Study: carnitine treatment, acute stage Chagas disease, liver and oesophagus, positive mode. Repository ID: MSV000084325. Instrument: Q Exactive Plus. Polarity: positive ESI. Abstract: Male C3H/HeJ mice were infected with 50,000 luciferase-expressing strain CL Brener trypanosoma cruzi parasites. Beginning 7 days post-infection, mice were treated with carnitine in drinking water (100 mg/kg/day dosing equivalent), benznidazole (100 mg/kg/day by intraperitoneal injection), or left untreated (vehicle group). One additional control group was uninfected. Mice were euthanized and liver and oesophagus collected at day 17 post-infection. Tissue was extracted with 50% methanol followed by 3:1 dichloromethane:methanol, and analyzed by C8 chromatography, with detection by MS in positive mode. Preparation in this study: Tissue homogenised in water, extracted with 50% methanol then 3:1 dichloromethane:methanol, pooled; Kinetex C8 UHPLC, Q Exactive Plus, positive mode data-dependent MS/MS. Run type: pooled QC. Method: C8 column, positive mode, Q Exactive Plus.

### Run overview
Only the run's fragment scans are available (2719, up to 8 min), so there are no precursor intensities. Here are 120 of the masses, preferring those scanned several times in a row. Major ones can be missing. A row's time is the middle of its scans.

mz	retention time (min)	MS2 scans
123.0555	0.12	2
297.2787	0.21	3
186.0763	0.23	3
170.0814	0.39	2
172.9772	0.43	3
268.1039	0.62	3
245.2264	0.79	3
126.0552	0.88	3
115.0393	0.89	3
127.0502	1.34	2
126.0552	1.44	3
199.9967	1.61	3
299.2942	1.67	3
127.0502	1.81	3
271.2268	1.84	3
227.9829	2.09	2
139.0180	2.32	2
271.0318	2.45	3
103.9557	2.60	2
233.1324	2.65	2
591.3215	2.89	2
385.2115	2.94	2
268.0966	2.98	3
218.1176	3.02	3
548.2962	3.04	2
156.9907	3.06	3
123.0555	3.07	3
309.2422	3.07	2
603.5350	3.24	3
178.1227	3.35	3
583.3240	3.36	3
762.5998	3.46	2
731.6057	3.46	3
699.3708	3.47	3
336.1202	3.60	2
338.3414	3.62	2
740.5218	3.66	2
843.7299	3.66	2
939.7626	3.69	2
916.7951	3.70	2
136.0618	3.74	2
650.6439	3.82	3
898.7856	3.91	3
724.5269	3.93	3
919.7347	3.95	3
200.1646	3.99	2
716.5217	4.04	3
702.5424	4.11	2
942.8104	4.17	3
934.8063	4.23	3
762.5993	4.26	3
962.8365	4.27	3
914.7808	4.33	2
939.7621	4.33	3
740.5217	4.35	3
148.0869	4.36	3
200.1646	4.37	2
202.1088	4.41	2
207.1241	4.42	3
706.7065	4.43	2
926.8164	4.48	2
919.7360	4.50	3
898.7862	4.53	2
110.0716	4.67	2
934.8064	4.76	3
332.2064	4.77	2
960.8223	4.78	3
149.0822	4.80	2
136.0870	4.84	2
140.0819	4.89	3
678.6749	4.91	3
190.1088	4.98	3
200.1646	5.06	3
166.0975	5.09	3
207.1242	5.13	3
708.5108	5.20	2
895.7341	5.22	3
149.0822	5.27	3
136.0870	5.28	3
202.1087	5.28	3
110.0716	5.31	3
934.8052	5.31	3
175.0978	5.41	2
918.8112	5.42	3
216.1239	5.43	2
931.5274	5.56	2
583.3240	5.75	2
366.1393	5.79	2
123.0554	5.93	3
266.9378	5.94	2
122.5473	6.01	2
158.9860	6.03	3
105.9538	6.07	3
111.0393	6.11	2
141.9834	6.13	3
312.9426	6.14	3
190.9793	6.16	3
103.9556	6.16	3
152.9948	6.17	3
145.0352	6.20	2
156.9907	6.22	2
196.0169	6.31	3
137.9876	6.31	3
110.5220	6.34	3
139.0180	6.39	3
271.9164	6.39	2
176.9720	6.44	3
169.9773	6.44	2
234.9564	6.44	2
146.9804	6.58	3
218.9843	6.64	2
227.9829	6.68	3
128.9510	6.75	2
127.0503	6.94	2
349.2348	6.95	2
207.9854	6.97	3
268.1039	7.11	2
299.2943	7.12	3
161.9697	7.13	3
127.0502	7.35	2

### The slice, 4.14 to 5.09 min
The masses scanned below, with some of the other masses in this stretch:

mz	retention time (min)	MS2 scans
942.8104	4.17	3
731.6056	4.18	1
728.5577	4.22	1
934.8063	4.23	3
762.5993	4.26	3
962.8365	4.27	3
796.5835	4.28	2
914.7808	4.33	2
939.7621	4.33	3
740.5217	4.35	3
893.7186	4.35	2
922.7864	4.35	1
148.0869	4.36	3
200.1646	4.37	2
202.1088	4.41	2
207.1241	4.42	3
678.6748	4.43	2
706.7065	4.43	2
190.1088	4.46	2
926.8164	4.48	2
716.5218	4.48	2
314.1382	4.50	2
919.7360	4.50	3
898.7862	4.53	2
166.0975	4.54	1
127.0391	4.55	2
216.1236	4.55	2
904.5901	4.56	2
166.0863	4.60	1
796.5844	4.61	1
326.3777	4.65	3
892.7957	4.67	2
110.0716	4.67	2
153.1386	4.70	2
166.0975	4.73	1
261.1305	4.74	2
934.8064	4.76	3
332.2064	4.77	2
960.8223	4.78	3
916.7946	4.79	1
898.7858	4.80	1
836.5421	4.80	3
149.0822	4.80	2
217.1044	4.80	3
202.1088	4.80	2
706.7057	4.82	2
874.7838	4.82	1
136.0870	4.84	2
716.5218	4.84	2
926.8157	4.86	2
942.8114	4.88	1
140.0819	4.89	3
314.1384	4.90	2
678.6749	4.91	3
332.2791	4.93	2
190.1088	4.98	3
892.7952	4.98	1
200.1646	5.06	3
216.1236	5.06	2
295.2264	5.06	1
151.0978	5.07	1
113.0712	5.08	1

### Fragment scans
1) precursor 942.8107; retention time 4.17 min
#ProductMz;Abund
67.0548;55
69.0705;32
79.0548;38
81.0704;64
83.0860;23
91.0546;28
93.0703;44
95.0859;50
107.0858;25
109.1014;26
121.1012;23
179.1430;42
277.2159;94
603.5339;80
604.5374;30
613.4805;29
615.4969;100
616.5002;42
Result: Ion formula probably C59H108NO7+.
Peak formulas, by exact mass: 277.2159: C18H29O2+; 179.1430: C12H19O+; 121.1012: C9H13+; 109.1014: C8H13+; 107.0858: C8H11+; 95.0859: C7H11+; 93.0703: C7H9+; 91.0546: C7H7+; 83.0860: C6H11+; 81.0704: C6H9+; 79.0548: C6H7+; 69.0705: C5H9+; 67.0548: C5H7+

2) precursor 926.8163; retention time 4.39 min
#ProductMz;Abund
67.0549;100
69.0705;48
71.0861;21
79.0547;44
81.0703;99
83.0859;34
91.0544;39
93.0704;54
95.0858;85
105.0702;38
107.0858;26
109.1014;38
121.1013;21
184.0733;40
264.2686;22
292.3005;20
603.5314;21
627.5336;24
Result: By mass alone: 121.1013 C9H13+, 109.1014 C8H13+, 107.0858 C8H11+, 105.0702 C8H9+, 95.0858 C7H11+, 93.0704 C7H9+, 91.0544 C7H7+, 83.0859 C6H11+, 81.0703 C6H9+, 79.0547 C6H7+, 71.0861 C5H11+, 69.0705 C5H9+. Often a marker: 91.0544 (benzyl or tropylium); isomers are possible.

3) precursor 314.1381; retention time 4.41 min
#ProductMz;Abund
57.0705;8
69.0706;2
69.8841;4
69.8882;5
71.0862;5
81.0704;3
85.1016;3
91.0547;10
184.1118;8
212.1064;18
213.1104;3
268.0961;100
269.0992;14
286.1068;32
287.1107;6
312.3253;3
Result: Composition C18H20NO4+; not identified further.

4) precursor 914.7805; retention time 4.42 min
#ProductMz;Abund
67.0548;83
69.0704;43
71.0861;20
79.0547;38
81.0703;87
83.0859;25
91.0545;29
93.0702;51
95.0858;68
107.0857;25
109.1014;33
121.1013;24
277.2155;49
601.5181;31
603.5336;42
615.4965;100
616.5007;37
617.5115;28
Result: Ion formula probably C57H104NO7+.
Peak formulas, by exact mass: 121.1013: C9H13+; 109.1014: C8H13+; 107.0857: C8H11+; 95.0858: C7H11+; 93.0702: C7H9+; 91.0545: C7H7+; 83.0859: C6H11+; 81.0703: C6H9+; 79.0547: C6H7+; 71.0861: C5H11+; 69.0704: C5H9+; 67.0548: C5H7+

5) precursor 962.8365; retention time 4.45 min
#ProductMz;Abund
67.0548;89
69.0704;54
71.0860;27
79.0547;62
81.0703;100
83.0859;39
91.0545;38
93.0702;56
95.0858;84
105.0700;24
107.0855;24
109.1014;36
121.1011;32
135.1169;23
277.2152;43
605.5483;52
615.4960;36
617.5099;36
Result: By mass alone: 135.1169 C10H15+, 121.1011 C9H13+, 109.1014 C8H13+, 107.0855 C8H11+, 105.0700 C8H9+, 95.0858 C7H11+, 93.0702 C7H9+, 91.0545 C7H7+, 83.0859 C6H11+, 81.0703 C6H9+, 79.0547 C6H7+, 71.0860 C5H11+, 69.0704 C5H9+, 67.0548 C5H7+. Often a marker: 91.0545 (benzyl or tropylium); isomers are possible.

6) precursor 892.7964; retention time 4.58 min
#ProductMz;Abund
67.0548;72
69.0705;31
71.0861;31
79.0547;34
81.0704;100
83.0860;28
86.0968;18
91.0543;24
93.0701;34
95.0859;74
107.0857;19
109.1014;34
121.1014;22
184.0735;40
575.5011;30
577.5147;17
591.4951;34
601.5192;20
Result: By mass alone: 121.1014 C9H13+, 109.1014 C8H13+, 107.0857 C8H11+, 95.0859 C7H11+, 93.0701 C7H9+, 91.0543 C7H7+, 86.0968 C5H12N+, 83.0860 C6H11+, 81.0704 C6H9+, 79.0547 C6H7+, 71.0861 C5H11+, 67.0548 C5H7+. Often a marker: 91.0543 (benzyl or tropylium); isomers are possible.

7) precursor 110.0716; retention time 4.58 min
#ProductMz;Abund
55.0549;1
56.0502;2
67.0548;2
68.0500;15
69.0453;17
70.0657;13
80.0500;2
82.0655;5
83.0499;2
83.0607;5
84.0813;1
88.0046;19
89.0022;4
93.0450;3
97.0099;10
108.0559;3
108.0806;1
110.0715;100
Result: Composition C5H8N3+; not identified further.
Peak formulas, by exact mass: 110.0715: C5H8N3+ (precursor); 93.0450: C5H5N2+; 83.0607: C4H7N2+; 70.0657: C4H8N+; 69.0453: C3H5N2+; 68.0500: C4H6N+; 56.0502: C3H6N+; 55.0549: C4H7+

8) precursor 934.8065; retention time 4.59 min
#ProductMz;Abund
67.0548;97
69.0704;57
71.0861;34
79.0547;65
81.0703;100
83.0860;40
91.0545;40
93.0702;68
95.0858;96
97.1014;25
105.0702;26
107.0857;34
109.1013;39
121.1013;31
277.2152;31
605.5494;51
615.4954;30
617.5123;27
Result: By mass alone: 121.1013 C9H13+, 109.1013 C8H13+, 107.0857 C8H11+, 105.0702 C8H9+, 97.1014 C7H13+, 95.0858 C7H11+, 93.0702 C7H9+, 91.0545 C7H7+, 83.0860 C6H11+, 81.0703 C6H9+, 79.0547 C6H7+, 71.0861 C5H11+, 69.0704 C5H9+, 67.0548 C5H7+. Often a marker: 91.0545 (benzyl or tropylium); isomers are possible.

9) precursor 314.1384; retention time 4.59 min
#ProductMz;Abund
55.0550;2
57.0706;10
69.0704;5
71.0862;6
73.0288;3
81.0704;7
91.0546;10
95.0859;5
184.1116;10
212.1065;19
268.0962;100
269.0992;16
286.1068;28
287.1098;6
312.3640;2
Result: [M+H]+ of C18H19NO4, probably Coumarin 314, CCOC(=O)c1cc2cc3c4c(c2oc1=O)CCCN4CCC3.

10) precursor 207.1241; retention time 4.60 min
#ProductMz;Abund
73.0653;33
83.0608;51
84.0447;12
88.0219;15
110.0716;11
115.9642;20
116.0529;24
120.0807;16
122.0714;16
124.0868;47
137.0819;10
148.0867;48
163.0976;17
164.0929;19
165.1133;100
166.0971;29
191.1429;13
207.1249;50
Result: Ion formula probably C10H15N4O+.
Peak formulas, by exact mass: 207.1249: C10H15N4O+ (precursor); 166.0971: C8H12N3O+; 165.1133: C8H13N4+; 163.0976: C8H11N4+; 148.0867: C8H10N3+; 137.0819: C6H9N4+; 124.0868: C6H10N3+; 122.0714: C6H8N3+; 120.0807: C8H10N+; 110.0716: C5H8N3+; 84.0447: C4H6NO+; 83.0608: C4H7N2+; 73.0653: C4H9O+

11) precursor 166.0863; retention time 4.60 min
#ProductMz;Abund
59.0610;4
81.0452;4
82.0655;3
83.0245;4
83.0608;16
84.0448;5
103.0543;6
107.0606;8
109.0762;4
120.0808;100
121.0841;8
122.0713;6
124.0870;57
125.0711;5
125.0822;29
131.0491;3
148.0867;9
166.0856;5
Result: [M+H]+ of C9H11NO2, probably Phenylalanine, NC(Cc1ccccc1)C(=O)O.

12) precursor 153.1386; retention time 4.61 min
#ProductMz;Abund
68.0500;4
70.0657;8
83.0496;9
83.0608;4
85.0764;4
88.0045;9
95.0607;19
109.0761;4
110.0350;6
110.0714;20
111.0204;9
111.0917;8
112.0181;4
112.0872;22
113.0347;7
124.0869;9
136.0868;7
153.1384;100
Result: Composition C9H17N2+; not identified further. A better scan would help confirm this.

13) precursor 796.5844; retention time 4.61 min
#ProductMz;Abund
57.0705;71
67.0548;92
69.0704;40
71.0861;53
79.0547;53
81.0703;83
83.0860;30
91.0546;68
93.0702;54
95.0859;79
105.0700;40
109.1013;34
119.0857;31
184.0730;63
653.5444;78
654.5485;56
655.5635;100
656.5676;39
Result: Ion formula probably C45H83NO8P+. Class: Glycerophospholipids.
Peak formulas, by exact mass: 654.5485: C42H72NO4+; 184.0730: C5H15NO4P+; 119.0857: C9H11+; 109.1013: C8H13+; 105.0700: C8H9+; 95.0859: C7H11+; 93.0702: C7H9+; 91.0546: C7H7+; 83.0860: C6H11+; 81.0703: C6H9+; 79.0547: C6H7+; 71.0861: C5H11+; 69.0704: C5H9+; 67.0548: C5H7+; 57.0705: C4H9+

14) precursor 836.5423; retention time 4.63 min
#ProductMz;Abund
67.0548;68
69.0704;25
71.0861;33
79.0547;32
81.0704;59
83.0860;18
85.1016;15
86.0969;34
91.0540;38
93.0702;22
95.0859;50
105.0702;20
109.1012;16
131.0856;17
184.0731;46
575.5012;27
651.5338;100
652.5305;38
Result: Composition C46H79NO10P+; not identified further. Class: Glycerophospholipids. A better scan would help confirm this.
Peak formulas, by exact mass: 184.0731: C5H15NO4P+; 131.0856: C10H11+; 109.1012: C8H13+; 105.0702: C8H9+; 95.0859: C7H11+; 93.0702: C7H9+; 91.0540: C7H7+; 86.0969: C5H12N+; 85.1016: C6H13+; 83.0860: C6H11+; 81.0704: C6H9+; 79.0547: C6H7+; 71.0861: C5H11+; 69.0704: C5H9+; 67.0548: C5H7+

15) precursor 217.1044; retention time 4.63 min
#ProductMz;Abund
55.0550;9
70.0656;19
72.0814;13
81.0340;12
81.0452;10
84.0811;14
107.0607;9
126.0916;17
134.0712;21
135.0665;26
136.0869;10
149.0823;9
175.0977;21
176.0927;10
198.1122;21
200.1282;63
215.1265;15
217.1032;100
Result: By mass alone: 149.0823 C7H9N4+, 136.0869 C7H10N3+, 135.0665 C6H7N4+, 134.0712 C7H8N3+, 126.0916 C7H12NO+, 107.0607 C6H7N2+, 84.0811 C5H10N+. Often a marker: 84.0811 (lysine or pipecolate immonium); isomers are possible.

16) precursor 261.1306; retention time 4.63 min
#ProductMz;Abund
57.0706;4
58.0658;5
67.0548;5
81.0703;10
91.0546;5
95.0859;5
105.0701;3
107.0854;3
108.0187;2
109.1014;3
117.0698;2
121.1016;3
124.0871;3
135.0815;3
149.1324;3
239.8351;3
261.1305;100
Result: By mass alone: 149.1324 C11H17+, 124.0871 C6H10N3+, 121.1016 C9H13+, 117.0698 C9H9+, 109.1014 C8H13+, 107.0854 C8H11+, 105.0701 C8H9+, 95.0859 C7H11+, 91.0546 C7H7+, 81.0703 C6H9+, 67.0548 C5H7+. Often a marker: 91.0546 (benzyl or tropylium); isomers are possible.

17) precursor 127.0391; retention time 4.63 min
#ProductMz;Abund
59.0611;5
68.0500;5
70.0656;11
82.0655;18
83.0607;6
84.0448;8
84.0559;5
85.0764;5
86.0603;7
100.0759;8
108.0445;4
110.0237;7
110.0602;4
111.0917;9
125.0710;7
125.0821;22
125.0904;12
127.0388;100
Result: No annotation.

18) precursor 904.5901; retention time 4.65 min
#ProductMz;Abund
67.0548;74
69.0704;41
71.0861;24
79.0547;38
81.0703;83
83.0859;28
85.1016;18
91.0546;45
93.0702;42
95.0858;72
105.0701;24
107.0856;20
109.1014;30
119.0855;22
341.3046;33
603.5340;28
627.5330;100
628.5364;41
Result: Ion formula probably C47H87NO13P+.
Peak formulas, by exact mass: 119.0855: C9H11+; 109.1014: C8H13+; 107.0856: C8H11+; 105.0701: C8H9+; 95.0858: C7H11+; 93.0702: C7H9+; 91.0546: C7H7+; 85.1016: C6H13+; 83.0859: C6H11+; 81.0703: C6H9+; 79.0547: C6H7+; 71.0861: C5H11+; 69.0704: C5H9+; 67.0548: C5H7+

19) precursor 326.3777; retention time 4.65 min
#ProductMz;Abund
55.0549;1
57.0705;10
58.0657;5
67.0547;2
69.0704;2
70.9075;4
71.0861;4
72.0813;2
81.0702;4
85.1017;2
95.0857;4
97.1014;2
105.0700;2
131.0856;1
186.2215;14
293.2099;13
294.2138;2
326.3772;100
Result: Likely Didecyl-dimethylammonium, CCCCCCCCCC[N+](C)(C)CCCCCCCCCC or a close isomer (C22H48N, [M]+). Class: Organonitrogen compounds.
Peak formulas, by exact mass: 326.3772: C22H48N+ (precursor); 186.2215: C12H28N+; 97.1014: C7H13+; 85.1017: C6H13+; 72.0813: C4H10N+; 71.0861: C5H11+; 69.0704: C5H9+; 58.0657: C3H8N+; 57.0705: C4H9+; 55.0549: C4H7+

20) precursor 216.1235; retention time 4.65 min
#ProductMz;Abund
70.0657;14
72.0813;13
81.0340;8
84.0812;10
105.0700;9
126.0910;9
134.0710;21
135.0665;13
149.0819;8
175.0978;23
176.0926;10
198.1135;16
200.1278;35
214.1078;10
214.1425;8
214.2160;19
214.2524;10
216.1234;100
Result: Composition C10H18NO4+; not identified further.
Peak formulas, by exact mass: 216.1234: C10H18NO4+ (precursor); 198.1135: C10H16NO3+; 176.0926: C7H14NO4+; 175.0978: C8H15O4+; 149.0819: C6H13O4+; 135.0665: C5H11O4+; 126.0910: C7H12NO+; 105.0700: C8H9+; 84.0812: C5H10N+; 81.0340: C5H5O+; 72.0813: C4H10N+; 70.0657: C4H8N+

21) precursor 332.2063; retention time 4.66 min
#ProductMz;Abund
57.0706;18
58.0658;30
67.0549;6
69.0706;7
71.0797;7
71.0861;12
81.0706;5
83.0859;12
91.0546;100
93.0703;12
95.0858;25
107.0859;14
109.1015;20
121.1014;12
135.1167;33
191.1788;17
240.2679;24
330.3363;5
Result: By mass alone: 135.1167 C10H15+, 121.1014 C9H13+, 109.1015 C8H13+, 107.0859 C8H11+, 95.0858 C7H11+, 93.0703 C7H9+, 91.0546 C7H7+, 83.0859 C6H11+, 71.0861 C5H11+. Often a marker: 91.0546 (benzyl or tropylium); isomers are possible. Formula candidates: C16H30NO6+, score 0.50.

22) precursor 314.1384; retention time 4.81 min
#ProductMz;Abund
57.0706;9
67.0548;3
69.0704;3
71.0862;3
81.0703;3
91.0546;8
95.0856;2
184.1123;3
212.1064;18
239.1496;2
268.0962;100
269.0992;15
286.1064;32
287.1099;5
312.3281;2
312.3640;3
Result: Composition C18H20NO4+; not identified further.

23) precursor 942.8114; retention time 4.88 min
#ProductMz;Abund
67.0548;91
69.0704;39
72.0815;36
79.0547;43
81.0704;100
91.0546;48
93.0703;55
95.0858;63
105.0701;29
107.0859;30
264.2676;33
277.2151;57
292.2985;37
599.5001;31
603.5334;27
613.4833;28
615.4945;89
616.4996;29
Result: By mass alone: 107.0859 C8H11+, 105.0701 C8H9+, 95.0858 C7H11+, 93.0703 C7H9+, 91.0546 C7H7+, 81.0704 C6H9+, 79.0547 C6H7+, 69.0704 C5H9+, 67.0548 C5H7+. Often a marker: 91.0546 (benzyl or tropylium); isomers are possible.

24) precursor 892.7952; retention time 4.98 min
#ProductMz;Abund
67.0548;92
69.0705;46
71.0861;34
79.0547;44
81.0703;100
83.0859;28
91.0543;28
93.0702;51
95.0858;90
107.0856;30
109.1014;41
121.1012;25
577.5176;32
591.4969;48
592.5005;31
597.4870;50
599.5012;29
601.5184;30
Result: Ion formula probably C55H106NO7+.
Peak formulas, by exact mass: 121.1012: C9H13+; 109.1014: C8H13+; 107.0856: C8H11+; 95.0858: C7H11+; 93.0702: C7H9+; 91.0543: C7H7+; 83.0859: C6H11+; 81.0703: C6H9+; 79.0547: C6H7+; 71.0861: C5H11+; 69.0705: C5H9+; 67.0548: C5H7+

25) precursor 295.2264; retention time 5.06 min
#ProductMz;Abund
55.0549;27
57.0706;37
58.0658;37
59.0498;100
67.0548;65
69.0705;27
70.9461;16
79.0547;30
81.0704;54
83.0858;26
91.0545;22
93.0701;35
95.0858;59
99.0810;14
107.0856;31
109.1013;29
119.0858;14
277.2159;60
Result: C18H31O3+; most likely C18H30O3 as [M+H]+. No structure assigned. Class: Fatty Acyls.
Peak formulas, by exact mass: 277.2159: C18H29O2+; 119.0858: C9H11+; 109.1013: C8H13+; 107.0856: C8H11+; 99.0810: C6H11O+; 95.0858: C7H11+; 93.0701: C7H9+; 91.0545: C7H7+; 83.0858: C6H11+; 81.0704: C6H9+; 79.0547: C6H7+; 69.0705: C5H9+; 67.0548: C5H7+; 59.0498: C3H7O+; 57.0706: C4H9+; 55.0549: C4H7+

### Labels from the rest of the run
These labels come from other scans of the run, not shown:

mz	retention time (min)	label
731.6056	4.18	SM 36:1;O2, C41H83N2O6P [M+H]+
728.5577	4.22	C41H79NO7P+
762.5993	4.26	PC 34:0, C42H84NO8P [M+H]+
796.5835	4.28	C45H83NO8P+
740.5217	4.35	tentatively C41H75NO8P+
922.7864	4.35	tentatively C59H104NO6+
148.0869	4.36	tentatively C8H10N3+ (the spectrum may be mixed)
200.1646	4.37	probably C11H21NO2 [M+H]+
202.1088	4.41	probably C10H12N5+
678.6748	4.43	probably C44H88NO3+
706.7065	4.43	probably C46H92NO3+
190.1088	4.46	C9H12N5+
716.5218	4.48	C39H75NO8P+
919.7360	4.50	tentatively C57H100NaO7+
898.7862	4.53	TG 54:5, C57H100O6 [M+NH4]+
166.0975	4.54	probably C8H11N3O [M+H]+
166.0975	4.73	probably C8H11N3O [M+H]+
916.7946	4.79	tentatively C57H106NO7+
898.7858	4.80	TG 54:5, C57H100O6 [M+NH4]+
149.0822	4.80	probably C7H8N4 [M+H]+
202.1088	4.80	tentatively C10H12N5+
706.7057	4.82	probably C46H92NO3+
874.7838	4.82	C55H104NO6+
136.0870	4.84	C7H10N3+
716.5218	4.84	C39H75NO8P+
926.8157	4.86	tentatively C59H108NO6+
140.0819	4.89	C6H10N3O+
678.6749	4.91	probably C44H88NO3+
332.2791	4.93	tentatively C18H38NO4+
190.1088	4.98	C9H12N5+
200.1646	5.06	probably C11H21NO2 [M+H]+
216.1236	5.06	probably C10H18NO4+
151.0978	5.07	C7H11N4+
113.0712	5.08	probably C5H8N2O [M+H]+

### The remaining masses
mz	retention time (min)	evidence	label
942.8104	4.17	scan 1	tentatively C59H108NO7+
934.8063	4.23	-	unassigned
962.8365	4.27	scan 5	unassigned
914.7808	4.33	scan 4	tentatively C57H104NO7+
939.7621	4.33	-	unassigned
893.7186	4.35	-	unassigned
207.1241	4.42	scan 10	tentatively C10H15N4O+
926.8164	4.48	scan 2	unassigned
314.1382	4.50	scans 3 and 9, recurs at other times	likely Coumarin 314, C18H19NO4 [M+H]+, usually a lab contaminant (perhaps background, or a peak's tail)
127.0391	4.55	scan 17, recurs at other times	unassigned (perhaps background, or a peak's tail)
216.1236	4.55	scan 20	C10H18NO4+
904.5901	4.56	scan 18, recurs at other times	tentatively C47H87NO13P+ (perhaps background, or a peak's tail)
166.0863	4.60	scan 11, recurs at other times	likely Phenylalanine, C9H11NO2 [M+H]+ (perhaps background, or a peak's tail)
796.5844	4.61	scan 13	tentatively C45H83NO8P+
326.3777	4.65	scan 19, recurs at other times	likely Didecyl-dimethylammonium or an isomer, C22H48N [M]+, usually a lab contaminant (perhaps background, or a peak's tail)
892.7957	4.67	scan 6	unassigned
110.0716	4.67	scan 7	C5H8N3+
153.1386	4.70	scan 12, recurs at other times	probably C9H17N2+ (perhaps background, or a peak's tail)
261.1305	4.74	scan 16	unassigned
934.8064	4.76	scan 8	unassigned
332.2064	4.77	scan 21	unassigned
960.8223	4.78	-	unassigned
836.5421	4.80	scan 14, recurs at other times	probably C46H79NO10P+ (perhaps background, or a peak's tail)
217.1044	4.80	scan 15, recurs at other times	unassigned (perhaps background, or a peak's tail)
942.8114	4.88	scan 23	unassigned
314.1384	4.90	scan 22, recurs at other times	probably C18H20NO4+ (perhaps background, or a peak's tail)
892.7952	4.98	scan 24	tentatively C55H106NO7+
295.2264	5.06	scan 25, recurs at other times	probably C18H30O3 [M+H]+ (perhaps background, or a peak's tail)